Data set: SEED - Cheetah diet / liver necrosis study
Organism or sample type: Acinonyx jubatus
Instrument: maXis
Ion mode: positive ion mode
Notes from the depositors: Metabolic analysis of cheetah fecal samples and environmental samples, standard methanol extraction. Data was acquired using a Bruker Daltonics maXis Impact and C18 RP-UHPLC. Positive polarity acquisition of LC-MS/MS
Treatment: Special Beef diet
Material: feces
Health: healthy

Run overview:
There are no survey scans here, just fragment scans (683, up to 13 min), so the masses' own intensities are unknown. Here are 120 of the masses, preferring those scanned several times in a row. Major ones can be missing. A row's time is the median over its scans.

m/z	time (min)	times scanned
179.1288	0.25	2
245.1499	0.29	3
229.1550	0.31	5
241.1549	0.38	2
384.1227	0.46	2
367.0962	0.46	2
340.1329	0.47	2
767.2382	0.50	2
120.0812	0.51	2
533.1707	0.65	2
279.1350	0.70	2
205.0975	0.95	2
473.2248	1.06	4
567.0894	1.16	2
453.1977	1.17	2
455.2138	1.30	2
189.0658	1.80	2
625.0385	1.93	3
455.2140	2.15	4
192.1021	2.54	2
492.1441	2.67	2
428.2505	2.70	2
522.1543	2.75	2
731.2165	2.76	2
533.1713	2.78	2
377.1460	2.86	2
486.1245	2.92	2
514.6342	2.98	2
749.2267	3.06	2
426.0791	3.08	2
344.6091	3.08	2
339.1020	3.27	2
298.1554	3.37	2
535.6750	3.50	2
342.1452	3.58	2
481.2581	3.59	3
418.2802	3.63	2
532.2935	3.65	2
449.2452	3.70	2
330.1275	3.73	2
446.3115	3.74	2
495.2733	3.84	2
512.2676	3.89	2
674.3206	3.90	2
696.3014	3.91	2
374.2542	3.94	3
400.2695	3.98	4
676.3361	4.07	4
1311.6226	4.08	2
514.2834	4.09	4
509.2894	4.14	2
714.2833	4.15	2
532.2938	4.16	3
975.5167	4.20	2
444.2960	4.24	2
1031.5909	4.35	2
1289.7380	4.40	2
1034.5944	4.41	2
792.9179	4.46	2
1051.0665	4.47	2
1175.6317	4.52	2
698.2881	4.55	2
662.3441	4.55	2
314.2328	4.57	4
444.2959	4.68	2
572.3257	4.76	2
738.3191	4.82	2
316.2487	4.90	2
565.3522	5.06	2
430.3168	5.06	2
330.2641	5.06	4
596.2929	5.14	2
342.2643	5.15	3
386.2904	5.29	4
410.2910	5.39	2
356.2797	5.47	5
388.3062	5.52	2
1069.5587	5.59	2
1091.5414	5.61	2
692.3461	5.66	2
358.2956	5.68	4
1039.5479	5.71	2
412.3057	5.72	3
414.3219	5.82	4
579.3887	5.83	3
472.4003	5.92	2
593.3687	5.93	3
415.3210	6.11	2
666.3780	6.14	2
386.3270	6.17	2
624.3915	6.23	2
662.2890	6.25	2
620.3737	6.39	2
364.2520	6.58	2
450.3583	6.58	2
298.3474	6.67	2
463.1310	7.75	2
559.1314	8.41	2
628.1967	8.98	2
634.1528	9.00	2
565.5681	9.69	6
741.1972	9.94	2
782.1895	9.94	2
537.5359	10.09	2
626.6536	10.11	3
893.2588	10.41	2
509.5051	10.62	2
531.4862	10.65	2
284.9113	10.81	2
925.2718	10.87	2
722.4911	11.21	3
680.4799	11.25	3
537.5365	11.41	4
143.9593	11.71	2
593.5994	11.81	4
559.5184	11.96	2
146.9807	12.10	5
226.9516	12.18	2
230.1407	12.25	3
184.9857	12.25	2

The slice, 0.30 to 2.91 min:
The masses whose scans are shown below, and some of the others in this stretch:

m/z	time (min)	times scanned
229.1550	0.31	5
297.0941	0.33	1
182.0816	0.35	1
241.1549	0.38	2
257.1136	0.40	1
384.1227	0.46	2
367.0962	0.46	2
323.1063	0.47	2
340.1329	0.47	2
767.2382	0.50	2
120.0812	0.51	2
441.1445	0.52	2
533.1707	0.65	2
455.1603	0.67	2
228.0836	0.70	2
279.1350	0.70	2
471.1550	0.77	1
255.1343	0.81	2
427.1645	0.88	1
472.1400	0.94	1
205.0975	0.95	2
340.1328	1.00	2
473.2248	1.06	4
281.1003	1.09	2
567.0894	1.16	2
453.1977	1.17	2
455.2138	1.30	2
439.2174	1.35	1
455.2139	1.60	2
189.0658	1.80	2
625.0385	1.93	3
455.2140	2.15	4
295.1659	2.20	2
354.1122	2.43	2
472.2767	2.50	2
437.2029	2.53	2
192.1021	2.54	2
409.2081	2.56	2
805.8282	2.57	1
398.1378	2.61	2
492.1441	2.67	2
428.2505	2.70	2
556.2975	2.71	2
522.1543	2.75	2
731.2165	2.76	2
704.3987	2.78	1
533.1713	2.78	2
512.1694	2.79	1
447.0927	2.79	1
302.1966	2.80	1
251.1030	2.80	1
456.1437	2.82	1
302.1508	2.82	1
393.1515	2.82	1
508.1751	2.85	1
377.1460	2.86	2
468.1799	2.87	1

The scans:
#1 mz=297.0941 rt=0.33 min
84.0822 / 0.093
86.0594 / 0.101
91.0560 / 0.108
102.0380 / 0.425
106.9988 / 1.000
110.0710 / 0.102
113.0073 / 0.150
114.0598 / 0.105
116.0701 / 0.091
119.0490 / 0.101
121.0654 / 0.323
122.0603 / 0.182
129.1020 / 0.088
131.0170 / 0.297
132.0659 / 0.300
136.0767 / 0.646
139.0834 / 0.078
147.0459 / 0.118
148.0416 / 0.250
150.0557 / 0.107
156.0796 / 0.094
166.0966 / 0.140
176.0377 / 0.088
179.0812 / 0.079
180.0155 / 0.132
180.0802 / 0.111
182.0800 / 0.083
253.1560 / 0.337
[M+H]+ of C10H20N2O4S2; best candidate, uncertain: Penicillamine disulfide, CC(C)(SSC(C)(C)C(N)C(=O)O)C(N)C(=O)O. Class: Carboxylic acids and derivatives.
Candidates for C10H20N2O4S2 [M+H]+, with the chance of each:
Penicillamine disulfide, CC(C)(SSC(C)(C)C(N)C(=O)O)C(N)C(=O)O 58%
not listed 42%
Fragment ions:
180.0155 = C5H10NO2S2+
179.0812 = C9H11N2O2+
176.0377 = C6H10NO3S+
150.0557 = C8H8NO2+
136.0767 = C8H10NO+
132.0659 = C5H10NO3+
131.0170 = C5H7O2S+
129.1020 = C6H13N2O+
122.0603 = C7H8NO+
121.0654 = C8H9O+
119.0490 = C8H7O+
116.0701 = C5H10NO2+
106.9988 = C3H7S2+
102.0380 = C4H8NS+
86.0594 = C4H8NO+

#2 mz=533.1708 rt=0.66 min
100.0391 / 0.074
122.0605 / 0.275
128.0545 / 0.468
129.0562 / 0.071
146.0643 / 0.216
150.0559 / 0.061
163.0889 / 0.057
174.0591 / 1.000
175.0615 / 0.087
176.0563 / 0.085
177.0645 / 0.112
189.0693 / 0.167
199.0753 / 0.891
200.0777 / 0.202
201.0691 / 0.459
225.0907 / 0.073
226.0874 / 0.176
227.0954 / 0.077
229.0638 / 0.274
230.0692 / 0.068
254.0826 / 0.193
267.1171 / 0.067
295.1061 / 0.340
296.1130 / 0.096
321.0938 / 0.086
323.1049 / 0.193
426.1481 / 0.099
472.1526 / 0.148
Fragments with one fitting formula: 122.0605 C7H8NO+, 100.0391 C4H6NO2+.

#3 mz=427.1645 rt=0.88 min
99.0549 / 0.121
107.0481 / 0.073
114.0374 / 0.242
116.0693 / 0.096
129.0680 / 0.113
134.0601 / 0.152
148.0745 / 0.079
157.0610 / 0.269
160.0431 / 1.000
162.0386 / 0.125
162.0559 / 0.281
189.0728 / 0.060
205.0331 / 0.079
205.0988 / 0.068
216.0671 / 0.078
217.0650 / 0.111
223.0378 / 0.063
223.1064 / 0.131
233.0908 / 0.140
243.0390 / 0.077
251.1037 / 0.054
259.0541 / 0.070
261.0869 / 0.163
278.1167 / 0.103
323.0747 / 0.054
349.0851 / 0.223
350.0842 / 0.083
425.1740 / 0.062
Fragments with one fitting formula: 157.0610 C6H9N2O3+, 99.0549 C4H7N2O+. Formula candidates: C18H27N4O6S+, score 0.10.

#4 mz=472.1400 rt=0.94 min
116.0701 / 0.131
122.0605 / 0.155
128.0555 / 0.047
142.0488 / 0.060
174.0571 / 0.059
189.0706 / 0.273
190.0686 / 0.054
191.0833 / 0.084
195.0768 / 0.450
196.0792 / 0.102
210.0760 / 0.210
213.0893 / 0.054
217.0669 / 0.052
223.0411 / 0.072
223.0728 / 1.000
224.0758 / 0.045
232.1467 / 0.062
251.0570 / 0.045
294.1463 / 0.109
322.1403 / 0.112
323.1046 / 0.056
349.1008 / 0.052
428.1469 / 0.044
Fragments with one fitting formula: 122.0605 C7H8NO+, 116.0701 C5H10NO2+.

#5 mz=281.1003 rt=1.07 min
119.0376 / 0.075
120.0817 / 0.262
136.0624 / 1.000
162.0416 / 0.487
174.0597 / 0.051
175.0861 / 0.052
[M+H]+ of C10H12N6O4; best candidate, uncertain: 3-hydroxy-2-(7H-purin-6-ylcarbamoylamino)butanoic acid, CC(O)C(NC(=O)Nc1ncnc2nc[nH]c12)C(=O)O.
Candidates for C10H12N6O4 [M+H]+, with the chance of each:
3-hydroxy-2-(7H-purin-6-ylcarbamoylamino)butanoic acid, CC(O)C(NC(=O)Nc1ncnc2nc[nH]c12)C(=O)O 64%
not listed 36%
Fragment ions:
162.0416 = C6H4N5O+
136.0624 = C5H6N5+

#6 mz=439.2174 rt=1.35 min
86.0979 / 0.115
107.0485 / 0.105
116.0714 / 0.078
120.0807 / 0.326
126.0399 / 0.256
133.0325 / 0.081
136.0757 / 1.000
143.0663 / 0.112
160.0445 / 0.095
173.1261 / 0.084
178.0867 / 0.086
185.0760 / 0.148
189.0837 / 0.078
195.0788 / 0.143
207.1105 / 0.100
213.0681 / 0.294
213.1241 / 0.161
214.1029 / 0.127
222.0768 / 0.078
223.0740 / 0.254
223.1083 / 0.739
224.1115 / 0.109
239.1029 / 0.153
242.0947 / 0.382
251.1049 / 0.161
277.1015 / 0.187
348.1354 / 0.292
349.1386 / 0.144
Fragments with one fitting formula: 120.0807 C8H10N+, 116.0714 C5H10NO2+.

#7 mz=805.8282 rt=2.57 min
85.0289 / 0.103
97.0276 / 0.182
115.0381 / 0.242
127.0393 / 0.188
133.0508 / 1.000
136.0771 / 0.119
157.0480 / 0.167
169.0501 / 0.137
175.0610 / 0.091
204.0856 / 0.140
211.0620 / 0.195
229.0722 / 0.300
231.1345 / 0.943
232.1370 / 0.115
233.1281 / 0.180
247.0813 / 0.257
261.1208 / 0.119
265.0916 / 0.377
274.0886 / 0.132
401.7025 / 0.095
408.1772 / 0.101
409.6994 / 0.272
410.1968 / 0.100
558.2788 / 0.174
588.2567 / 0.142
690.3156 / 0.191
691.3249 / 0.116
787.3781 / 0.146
Fragments with one fitting formula: 127.0393 C6H7O3+, 85.0289 C4H5O2+.

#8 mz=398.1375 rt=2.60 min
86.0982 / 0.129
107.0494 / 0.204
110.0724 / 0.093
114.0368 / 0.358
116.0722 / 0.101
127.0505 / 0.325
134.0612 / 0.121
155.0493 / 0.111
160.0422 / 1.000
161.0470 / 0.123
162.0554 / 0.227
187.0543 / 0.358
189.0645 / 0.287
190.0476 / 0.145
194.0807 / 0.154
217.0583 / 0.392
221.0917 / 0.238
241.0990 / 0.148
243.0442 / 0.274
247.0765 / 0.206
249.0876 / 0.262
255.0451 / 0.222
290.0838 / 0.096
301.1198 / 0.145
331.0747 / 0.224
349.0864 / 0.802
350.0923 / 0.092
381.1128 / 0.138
Tentative composition C17H24N3O6S+.
Fragment ions:
381.1128 = C17H21N2O6S+ (NH3 lost)
349.0864 = C16H17N2O5S+
331.0747 = C16H15N2O4S+
301.1198 = C16H17N2O4+
290.0838 = C15H16NO3S+
255.0451 = C10H11N2O4S+
249.0876 = C12H13N2O4+
247.0765 = C9H15N2O4S+
243.0442 = C9H11N2O4S+
221.0917 = C11H13N2O3+
217.0583 = C8H11NO6+•
194.0807 = C10H12NO3+
162.0554 = C9H8NO2+
160.0422 = C6H10NO2S+
134.0612 = C8H8NO+
127.0505 = C5H7N2O2+
114.0368 = C5H8NS+
110.0724 = C5H8N3+
107.0494 = C7H7O+

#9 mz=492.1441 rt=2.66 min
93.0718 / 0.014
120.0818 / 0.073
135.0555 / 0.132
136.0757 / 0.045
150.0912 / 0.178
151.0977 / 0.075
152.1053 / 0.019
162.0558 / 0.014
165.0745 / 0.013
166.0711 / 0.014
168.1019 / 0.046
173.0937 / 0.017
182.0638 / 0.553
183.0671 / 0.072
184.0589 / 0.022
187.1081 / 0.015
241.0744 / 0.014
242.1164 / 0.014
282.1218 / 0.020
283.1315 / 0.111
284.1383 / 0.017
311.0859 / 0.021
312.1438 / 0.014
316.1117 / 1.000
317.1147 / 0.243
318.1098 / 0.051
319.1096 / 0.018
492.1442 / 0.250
Tentative composition C22H26N3O8S+.
Candidates for C22H25N3O8S [M+H]+, with the chance of each:
COc1c(C)cnc(CSc2nc3ccc(OC4OC(C(=O)O)C(O)C(O)C4O)cc3[nH]2)c1C (in silico) 17%
not listed 83%
Fragment ions:
492.1442 = C22H26N3O8S+ precursor
318.1098 = C15H16N3O5+
316.1117 = C16H18N3O2S+
182.0638 = C9H12NOS+
168.1019 = C9H14NO2+
151.0977 = C6H15O4+
150.0912 = C9H12NO+
136.0757 = C8H10NO+
135.0555 = C7H7N2O+
120.0818 = C8H10N+

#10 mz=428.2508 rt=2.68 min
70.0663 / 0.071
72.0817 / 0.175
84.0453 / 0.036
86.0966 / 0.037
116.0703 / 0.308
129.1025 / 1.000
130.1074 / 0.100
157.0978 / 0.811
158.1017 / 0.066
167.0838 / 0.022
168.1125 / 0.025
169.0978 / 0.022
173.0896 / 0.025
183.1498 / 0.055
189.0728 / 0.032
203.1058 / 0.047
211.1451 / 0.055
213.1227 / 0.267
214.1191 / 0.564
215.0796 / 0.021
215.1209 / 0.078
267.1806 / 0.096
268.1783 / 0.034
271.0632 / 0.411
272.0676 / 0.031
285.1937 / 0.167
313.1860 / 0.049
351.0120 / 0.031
[M+H]+ of C19H33N5O6; a weak lead is CC(C)C(NC(=O)CN)C(=O)NCC(=O)NC(C(=O)N1CCCC1C(=O)O)C(C)C or something close to it. Class: Polypeptides.
Fragment ions:
285.1937 = C13H25N4O3+
267.1806 = C12H27O6+
214.1191 = C9H16N3O3+
211.1451 = C11H19N2O2+
183.1498 = C10H19N2O+
157.0978 = C7H13N2O2+
129.1025 = C6H13N2O+
116.0703 = C5H10NO2+
72.0817 = C4H10N+
70.0663 = C4H8N+

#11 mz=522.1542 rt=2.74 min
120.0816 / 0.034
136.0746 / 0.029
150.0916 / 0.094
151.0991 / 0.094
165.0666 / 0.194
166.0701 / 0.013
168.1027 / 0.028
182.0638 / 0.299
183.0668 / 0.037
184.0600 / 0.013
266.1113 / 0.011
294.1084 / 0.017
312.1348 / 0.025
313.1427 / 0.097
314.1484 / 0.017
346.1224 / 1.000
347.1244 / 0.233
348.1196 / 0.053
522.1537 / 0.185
Likely formula C23H27N3O9S ([M+H]+, ion C23H28N3O9S+). Class: Organooxygen compounds.
Fragment ions:
522.1537 = C23H28N3O9S+ precursor
348.1196 = C16H18N3O6+
346.1224 = C17H20N3O3S+
182.0638 = C9H12NOS+
165.0666 = C8H9N2O2+
150.0916 = C9H12NO+

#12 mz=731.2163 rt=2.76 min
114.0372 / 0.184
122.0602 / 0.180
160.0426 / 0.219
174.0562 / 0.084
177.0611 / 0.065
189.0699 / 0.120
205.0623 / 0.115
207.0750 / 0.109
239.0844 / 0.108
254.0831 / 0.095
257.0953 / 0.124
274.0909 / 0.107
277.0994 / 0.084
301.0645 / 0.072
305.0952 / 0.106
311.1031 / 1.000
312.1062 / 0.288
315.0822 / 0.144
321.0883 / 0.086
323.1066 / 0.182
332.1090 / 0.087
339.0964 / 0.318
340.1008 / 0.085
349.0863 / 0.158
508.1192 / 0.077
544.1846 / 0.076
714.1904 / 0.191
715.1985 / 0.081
Likely formula C32H38N6O10S2 ([M+H]+, ion C32H39N6O10S2+).
Candidates for C32H38N6O10S2 [M+H]+, with the chance of each:
CC1(C)SC(C(NC(=O)C(N)c2ccc(O)cc2)C(=O)NC(C(=O)NC2C(=O)N3C2SC(C)(C)C3C(=O)O)c2ccc(O)cc2)NC1C(=O)O 44%
not listed 56%
Fragment ions:
714.1904 = C32H36N5O10S2+ (NH3 lost)
277.0994 = C5H17N4O9+
174.0562 = C10H8NO2+
160.0426 = C6H10NO2S+
122.0602 = C7H8NO+
114.0372 = C5H8NS+

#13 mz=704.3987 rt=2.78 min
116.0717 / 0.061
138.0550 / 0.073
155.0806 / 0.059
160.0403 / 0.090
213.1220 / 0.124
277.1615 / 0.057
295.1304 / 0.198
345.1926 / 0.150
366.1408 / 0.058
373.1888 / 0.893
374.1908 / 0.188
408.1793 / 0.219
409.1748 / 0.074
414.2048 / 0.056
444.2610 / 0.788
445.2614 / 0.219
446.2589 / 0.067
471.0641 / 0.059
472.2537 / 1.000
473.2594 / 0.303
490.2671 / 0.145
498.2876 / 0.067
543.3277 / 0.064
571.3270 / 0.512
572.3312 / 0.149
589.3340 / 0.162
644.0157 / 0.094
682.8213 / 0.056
Fragments with one fitting formula: 116.0717 C5H10NO2+. Formula candidates: C36H59NNaO11+, score 0.08.

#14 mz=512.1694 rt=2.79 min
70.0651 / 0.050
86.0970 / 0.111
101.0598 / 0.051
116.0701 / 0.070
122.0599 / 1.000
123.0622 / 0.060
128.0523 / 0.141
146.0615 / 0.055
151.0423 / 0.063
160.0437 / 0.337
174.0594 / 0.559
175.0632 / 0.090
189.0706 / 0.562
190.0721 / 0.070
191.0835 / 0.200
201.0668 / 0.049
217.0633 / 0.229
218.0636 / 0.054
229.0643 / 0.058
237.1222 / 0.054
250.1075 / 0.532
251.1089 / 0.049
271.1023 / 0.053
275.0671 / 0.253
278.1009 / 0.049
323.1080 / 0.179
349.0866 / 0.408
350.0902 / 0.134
Fragments with one fitting formula: 116.0701 C5H10NO2+, 86.0970 C5H12N+.

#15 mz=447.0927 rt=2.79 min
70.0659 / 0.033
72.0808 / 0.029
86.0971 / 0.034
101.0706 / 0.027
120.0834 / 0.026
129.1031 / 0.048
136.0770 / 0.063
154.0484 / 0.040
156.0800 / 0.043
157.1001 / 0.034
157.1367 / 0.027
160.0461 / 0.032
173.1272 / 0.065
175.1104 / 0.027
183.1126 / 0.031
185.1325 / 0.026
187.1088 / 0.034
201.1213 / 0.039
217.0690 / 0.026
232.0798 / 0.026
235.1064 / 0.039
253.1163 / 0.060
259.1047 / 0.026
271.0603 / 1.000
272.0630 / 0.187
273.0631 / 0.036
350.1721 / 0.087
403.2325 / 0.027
Ion formula C21H19O11+; adduct and structure open. A better scan would help confirm this.
Fragment ions:
271.0603 = C15H11O5+

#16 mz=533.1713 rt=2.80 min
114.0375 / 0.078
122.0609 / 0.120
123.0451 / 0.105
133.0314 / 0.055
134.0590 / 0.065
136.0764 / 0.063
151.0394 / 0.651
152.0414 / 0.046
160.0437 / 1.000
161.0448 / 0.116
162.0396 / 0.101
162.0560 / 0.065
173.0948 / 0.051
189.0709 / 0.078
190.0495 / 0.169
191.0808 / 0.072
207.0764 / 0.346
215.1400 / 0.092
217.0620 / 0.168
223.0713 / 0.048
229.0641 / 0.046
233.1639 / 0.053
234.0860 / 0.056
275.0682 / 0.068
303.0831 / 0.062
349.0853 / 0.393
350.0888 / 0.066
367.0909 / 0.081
Likely formula C24H28N4O8S ([M+H]+, ion C24H29N4O8S+).
Candidates for C24H28N4O8S [M+H]+, with the chance of each:
CC1(C)SC(C(NC(=O)C(N)c2ccc(O)cc2)C(=O)NC(C(=O)O)c2ccc(O)cc2)NC1C(=O)O (in silico) 21%
not listed 79%
Fragment ions:
349.0853 = C16H17N2O5S+
275.0682 = C13H11N2O5+
223.0713 = C10H11N2O4+
217.0620 = C11H9N2O3+
215.1400 = C10H19N2O3+
207.0764 = C10H11N2O3+
190.0495 = C10H8NO3+
189.0709 = C15H9+
162.0560 = C9H8NO2+
162.0396 = C5H8NO5+
160.0437 = C6H10NO2S+
151.0394 = C8H7O3+
136.0764 = C8H10NO+
133.0314 = C5H9O2S+
123.0451 = C7H7O2+
122.0609 = C7H8NO+
114.0375 = C5H8NS+

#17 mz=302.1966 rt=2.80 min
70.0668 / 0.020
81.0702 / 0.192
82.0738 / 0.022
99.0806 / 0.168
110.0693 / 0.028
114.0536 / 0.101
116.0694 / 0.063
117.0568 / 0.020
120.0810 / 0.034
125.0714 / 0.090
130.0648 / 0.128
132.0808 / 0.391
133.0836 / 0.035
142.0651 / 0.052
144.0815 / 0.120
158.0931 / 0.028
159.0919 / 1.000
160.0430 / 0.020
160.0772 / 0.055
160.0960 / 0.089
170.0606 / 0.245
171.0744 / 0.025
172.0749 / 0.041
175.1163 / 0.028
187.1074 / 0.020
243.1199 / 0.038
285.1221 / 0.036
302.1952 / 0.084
Tentative composition C15H28NO5+. This spectrum alone may not be enough to confirm it. Much of the strong signal is not assigned to this ion.

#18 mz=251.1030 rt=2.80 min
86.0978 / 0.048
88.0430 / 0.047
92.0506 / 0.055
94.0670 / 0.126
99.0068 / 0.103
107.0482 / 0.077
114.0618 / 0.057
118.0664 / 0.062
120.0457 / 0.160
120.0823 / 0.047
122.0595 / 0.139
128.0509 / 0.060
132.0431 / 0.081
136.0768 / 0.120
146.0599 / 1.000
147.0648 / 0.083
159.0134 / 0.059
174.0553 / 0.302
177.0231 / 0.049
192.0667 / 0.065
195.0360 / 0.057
Likely formula C12H14N2O4 ([M+H]+, ion C12H15N2O4+). A better scan would help confirm this.
Candidates for C12H14N2O4 [M+H]+, with the chance of each:
2-acetamido-4-(2-aminophenyl)-4-oxobutanoic acid, CC(=O)NC(CC(=O)c1ccccc1N)C(=O)O 16%
4-(2-acetamidophenyl)-2-amino-4-oxobutanoic acid, CC(=O)Nc1ccccc1C(=O)CC(N)C(=O)O 3%
not listed 81%
Fragment ions:
192.0667 = C10H10NO3+ (C2H5NO lost)
174.0553 = C10H8NO2+ (C2H7NO2 lost)
146.0599 = C9H8NO+
136.0768 = C8H10NO+
122.0595 = C7H8NO+
118.0664 = C8H8N+
92.0506 = C6H6N+

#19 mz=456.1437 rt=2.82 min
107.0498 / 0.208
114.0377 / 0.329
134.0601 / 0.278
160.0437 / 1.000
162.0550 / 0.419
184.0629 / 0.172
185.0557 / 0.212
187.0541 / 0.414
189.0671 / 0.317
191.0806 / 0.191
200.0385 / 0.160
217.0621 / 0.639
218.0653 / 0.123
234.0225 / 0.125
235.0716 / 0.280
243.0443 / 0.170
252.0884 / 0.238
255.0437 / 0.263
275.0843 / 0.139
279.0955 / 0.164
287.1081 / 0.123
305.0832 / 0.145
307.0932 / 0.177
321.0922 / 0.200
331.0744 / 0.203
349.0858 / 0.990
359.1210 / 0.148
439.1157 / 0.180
Tentative composition C19H26N3O8S+.
Fragment ions:
439.1157 = C19H23N2O8S+ (NH3 lost)
349.0858 = C16H17N2O5S+
331.0744 = C16H15N2O4S+
321.0922 = C15H17N2O4S+
307.0932 = C14H15N2O6+
305.0832 = C14H15N3O3S+•
287.1081 = C12H19N2O4S+
279.0955 = C17H15N2S+
275.0843 = C14H15N2O2S+
255.0437 = C10H11N2O4S+
252.0884 = C12H14NO5+
235.0716 = C11H11N2O4+
234.0225 = C11H8NO3S+
217.0621 = C11H9N2O3+
200.0385 = C8H10NO3S+
189.0671 = C10H9N2O2+
185.0557 = C7H9N2O4+
184.0629 = C11H8N2O+•
162.0550 = C9H8NO2+
160.0437 = C6H10NO2S+
134.0601 = C8H8NO+
114.0377 = C5H8NS+
107.0498 = C7H7O+

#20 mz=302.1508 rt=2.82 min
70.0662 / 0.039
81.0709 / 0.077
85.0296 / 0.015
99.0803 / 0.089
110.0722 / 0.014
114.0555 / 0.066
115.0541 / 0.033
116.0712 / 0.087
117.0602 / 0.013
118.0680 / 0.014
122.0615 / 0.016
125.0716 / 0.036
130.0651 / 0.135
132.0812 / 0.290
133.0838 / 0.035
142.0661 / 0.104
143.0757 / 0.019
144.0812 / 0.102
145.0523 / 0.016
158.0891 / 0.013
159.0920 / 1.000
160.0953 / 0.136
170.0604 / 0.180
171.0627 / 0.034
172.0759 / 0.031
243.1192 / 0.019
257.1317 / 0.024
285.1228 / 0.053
[M+H]+ of C16H19N3O3; probably trp-pro, NC(Cc1c[nH]c2ccccc12)C(=O)N1CCCC1C(=O)O or a near isomer.
Fragment ions:
285.1228 = C16H17N2O3+ (NH3 lost)
170.0604 = C11H8NO+
159.0920 = C10H11N2+
144.0812 = C10H10N+
142.0661 = C10H8N+
132.0812 = C9H10N+
130.0651 = C9H8N+
116.0712 = C5H10NO2+
114.0555 = C5H8NO2+
99.0803 = C6H11O+
81.0709 = C6H9+

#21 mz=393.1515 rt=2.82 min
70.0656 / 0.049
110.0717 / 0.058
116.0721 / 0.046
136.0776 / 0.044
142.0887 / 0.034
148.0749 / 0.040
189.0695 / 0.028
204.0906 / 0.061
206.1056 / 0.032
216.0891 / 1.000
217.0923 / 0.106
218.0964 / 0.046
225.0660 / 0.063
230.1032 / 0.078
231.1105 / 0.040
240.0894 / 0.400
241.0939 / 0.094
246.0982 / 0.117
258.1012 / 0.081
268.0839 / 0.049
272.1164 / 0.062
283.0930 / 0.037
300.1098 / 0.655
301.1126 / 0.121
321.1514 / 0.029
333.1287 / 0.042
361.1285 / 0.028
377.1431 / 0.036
[M+H]+ of C16H20N6O6; best candidate, uncertain: COC(=O)NC(C(=O)OC)C(O)Cc1c(C)nc2n(C)c3nc[nH]c3c(=O)n12.
Candidates for C16H20N6O6 [M+H]+, with the chance of each:
COC(=O)NC(C(=O)OC)C(O)Cc1c(C)nc2n(C)c3nc[nH]c3c(=O)n12 64%
COC(=O)NC(CC(O)c1c(C)nc2n(C)c3nc[nH]c3c(=O)n12)C(=O)OC (in silico) 3%
not listed 33%
Fragment ions:
300.1098 = C14H14N5O3+ (C2H7NO3 lost)
268.0839 = C13H10N5O2+
240.0894 = C12H10N5O+
225.0660 = C13H9N2O2+
216.0891 = C10H10N5O+
110.0717 = C5H8N3+
70.0656 = C4H8N+

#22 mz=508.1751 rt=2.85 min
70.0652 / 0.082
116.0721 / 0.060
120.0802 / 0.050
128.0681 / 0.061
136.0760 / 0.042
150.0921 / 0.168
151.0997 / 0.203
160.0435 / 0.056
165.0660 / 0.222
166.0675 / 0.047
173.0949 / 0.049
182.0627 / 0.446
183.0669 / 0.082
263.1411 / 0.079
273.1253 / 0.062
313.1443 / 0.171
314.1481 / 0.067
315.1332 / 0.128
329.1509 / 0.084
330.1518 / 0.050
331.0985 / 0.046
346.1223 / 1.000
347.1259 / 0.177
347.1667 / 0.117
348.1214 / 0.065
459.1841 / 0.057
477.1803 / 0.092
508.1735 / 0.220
Tentative composition C23H30N3O8S+.
Candidates for C23H29N3O8S [M+H]+, with the chance of each:
COc1cc2[nH]c(SCc3ncc(C)c(OC)c3C)nc2cc1OC1OC(CO)C(O)C(O)C1O (in silico) 11%
not listed 89%
Fragment ions:
508.1735 = C23H30N3O8S+ precursor
346.1223 = C17H20N3O3S+
331.0985 = C21H15O4+
330.1518 = C19H24NO2S+
329.1509 = C18H21N2O4+
315.1332 = C17H19N2O4+
273.1253 = C15H17N2O3+
165.0660 = C8H9N2O2+
160.0435 = C6H10NO2S+
151.0997 = C9H13NO+•
150.0921 = C9H12NO+
136.0760 = C8H10NO+
120.0802 = C8H10N+
70.0652 = C4H8N+

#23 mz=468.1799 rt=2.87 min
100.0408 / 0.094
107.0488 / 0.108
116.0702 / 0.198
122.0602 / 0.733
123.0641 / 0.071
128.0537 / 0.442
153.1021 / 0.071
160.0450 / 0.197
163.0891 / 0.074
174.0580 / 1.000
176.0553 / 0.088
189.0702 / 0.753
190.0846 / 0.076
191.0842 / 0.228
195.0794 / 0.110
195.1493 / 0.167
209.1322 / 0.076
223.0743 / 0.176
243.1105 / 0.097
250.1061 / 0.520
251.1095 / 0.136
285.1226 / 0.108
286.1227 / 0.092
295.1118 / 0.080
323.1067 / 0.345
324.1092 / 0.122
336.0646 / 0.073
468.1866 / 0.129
Fragments with one fitting formula: 116.0702 C5H10NO2+.

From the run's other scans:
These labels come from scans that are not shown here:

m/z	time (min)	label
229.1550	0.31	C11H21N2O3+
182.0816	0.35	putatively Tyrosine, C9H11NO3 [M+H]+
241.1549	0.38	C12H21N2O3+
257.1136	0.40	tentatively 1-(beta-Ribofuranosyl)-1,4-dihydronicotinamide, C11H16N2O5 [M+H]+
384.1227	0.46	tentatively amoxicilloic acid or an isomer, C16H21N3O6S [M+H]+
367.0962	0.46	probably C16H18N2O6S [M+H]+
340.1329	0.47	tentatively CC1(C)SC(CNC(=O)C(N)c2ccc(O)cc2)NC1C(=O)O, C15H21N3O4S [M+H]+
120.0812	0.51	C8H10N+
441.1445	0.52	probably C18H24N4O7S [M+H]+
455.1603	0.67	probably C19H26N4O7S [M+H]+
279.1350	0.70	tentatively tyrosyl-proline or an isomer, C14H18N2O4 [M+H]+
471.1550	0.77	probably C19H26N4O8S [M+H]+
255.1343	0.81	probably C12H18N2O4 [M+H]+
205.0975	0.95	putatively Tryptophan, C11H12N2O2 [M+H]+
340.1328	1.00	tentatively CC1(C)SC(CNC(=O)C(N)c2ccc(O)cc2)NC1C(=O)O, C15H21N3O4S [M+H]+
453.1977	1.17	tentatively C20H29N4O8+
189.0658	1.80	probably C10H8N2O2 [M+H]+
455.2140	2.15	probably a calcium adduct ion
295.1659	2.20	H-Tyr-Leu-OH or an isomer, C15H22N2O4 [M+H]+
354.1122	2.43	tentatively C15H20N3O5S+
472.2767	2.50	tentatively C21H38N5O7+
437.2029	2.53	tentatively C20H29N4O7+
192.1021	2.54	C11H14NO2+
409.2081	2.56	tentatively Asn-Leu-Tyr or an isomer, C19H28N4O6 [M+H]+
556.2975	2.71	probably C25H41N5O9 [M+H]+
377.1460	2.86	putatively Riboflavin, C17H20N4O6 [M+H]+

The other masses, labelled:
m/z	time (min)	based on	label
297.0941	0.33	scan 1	tentatively Penicillamine disulfide, C10H20N2O4S2 [M+H]+
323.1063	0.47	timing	probably [M+H-NH3]+ of the molecule that gives 340.1329 (tentatively CC1(C)SC(CNC(=O)C(N)c2ccc(O)cc2)NC1C(=O)O)
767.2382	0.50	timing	probably [2M+H]+ of the molecule that gives 384.1227 (tentatively amoxicilloic acid or an isomer)
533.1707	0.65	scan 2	unknown
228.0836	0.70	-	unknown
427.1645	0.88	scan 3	unknown
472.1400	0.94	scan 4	unknown
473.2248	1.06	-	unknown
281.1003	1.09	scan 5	tentatively 3-hydroxy-2-(7H-purin-6-ylcarbamoylamino)butanoic acid, C10H12N6O4 [M+H]+
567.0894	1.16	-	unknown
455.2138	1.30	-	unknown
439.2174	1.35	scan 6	unknown
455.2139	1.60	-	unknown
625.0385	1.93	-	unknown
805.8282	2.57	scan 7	unknown
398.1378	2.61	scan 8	tentatively C17H24N3O6S+
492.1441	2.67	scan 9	tentatively C22H26N3O8S+
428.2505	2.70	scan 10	tentatively CC(C)C(NC(=O)CN)C(=O)NCC(=O)NC(C(=O)N1CCCC1C(=O)O)C(C)C or an isomer, C19H33N5O6 [M+H]+
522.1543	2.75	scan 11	probably C23H27N3O9S [M+H]+
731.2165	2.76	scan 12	probably C32H38N6O10S2 [M+H]+
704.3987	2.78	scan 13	unknown
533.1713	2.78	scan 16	probably C24H28N4O8S [M+H]+
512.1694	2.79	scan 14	unknown
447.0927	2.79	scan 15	probably C21H19O11+
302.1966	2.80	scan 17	tentatively C15H28NO5+ (the spectrum may be mixed)
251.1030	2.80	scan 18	probably C12H14N2O4 [M+H]+
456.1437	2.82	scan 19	tentatively C19H26N3O8S+
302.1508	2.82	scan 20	likely trp-pro or an isomer, C16H19N3O3 [M+H]+
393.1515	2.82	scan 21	tentatively COC(=O)NC(C(=O)OC)C(O)Cc1c(C)nc2n(C)c3nc[nH]c3c(=O)n12, C16H20N6O6 [M+H]+
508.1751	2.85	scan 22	tentatively C23H30N3O8S+
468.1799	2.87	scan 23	unknown

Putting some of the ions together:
- At 0.46 min, 2 masses probably come from one molecule, tentatively amoxicilloic acid or an isomer (C16H21N3O6S): 384.1227 [M+H]+ and 767.2382 [2M+H]+.
- At 0.47 min, 2 masses probably come from one molecule, tentatively CC1(C)SC(CNC(=O)C(N)c2ccc(O)cc2)NC1C(=O)O (C15H21N3O4S): 340.1329 [M+H]+ and 323.1063 [M+H-NH3]+.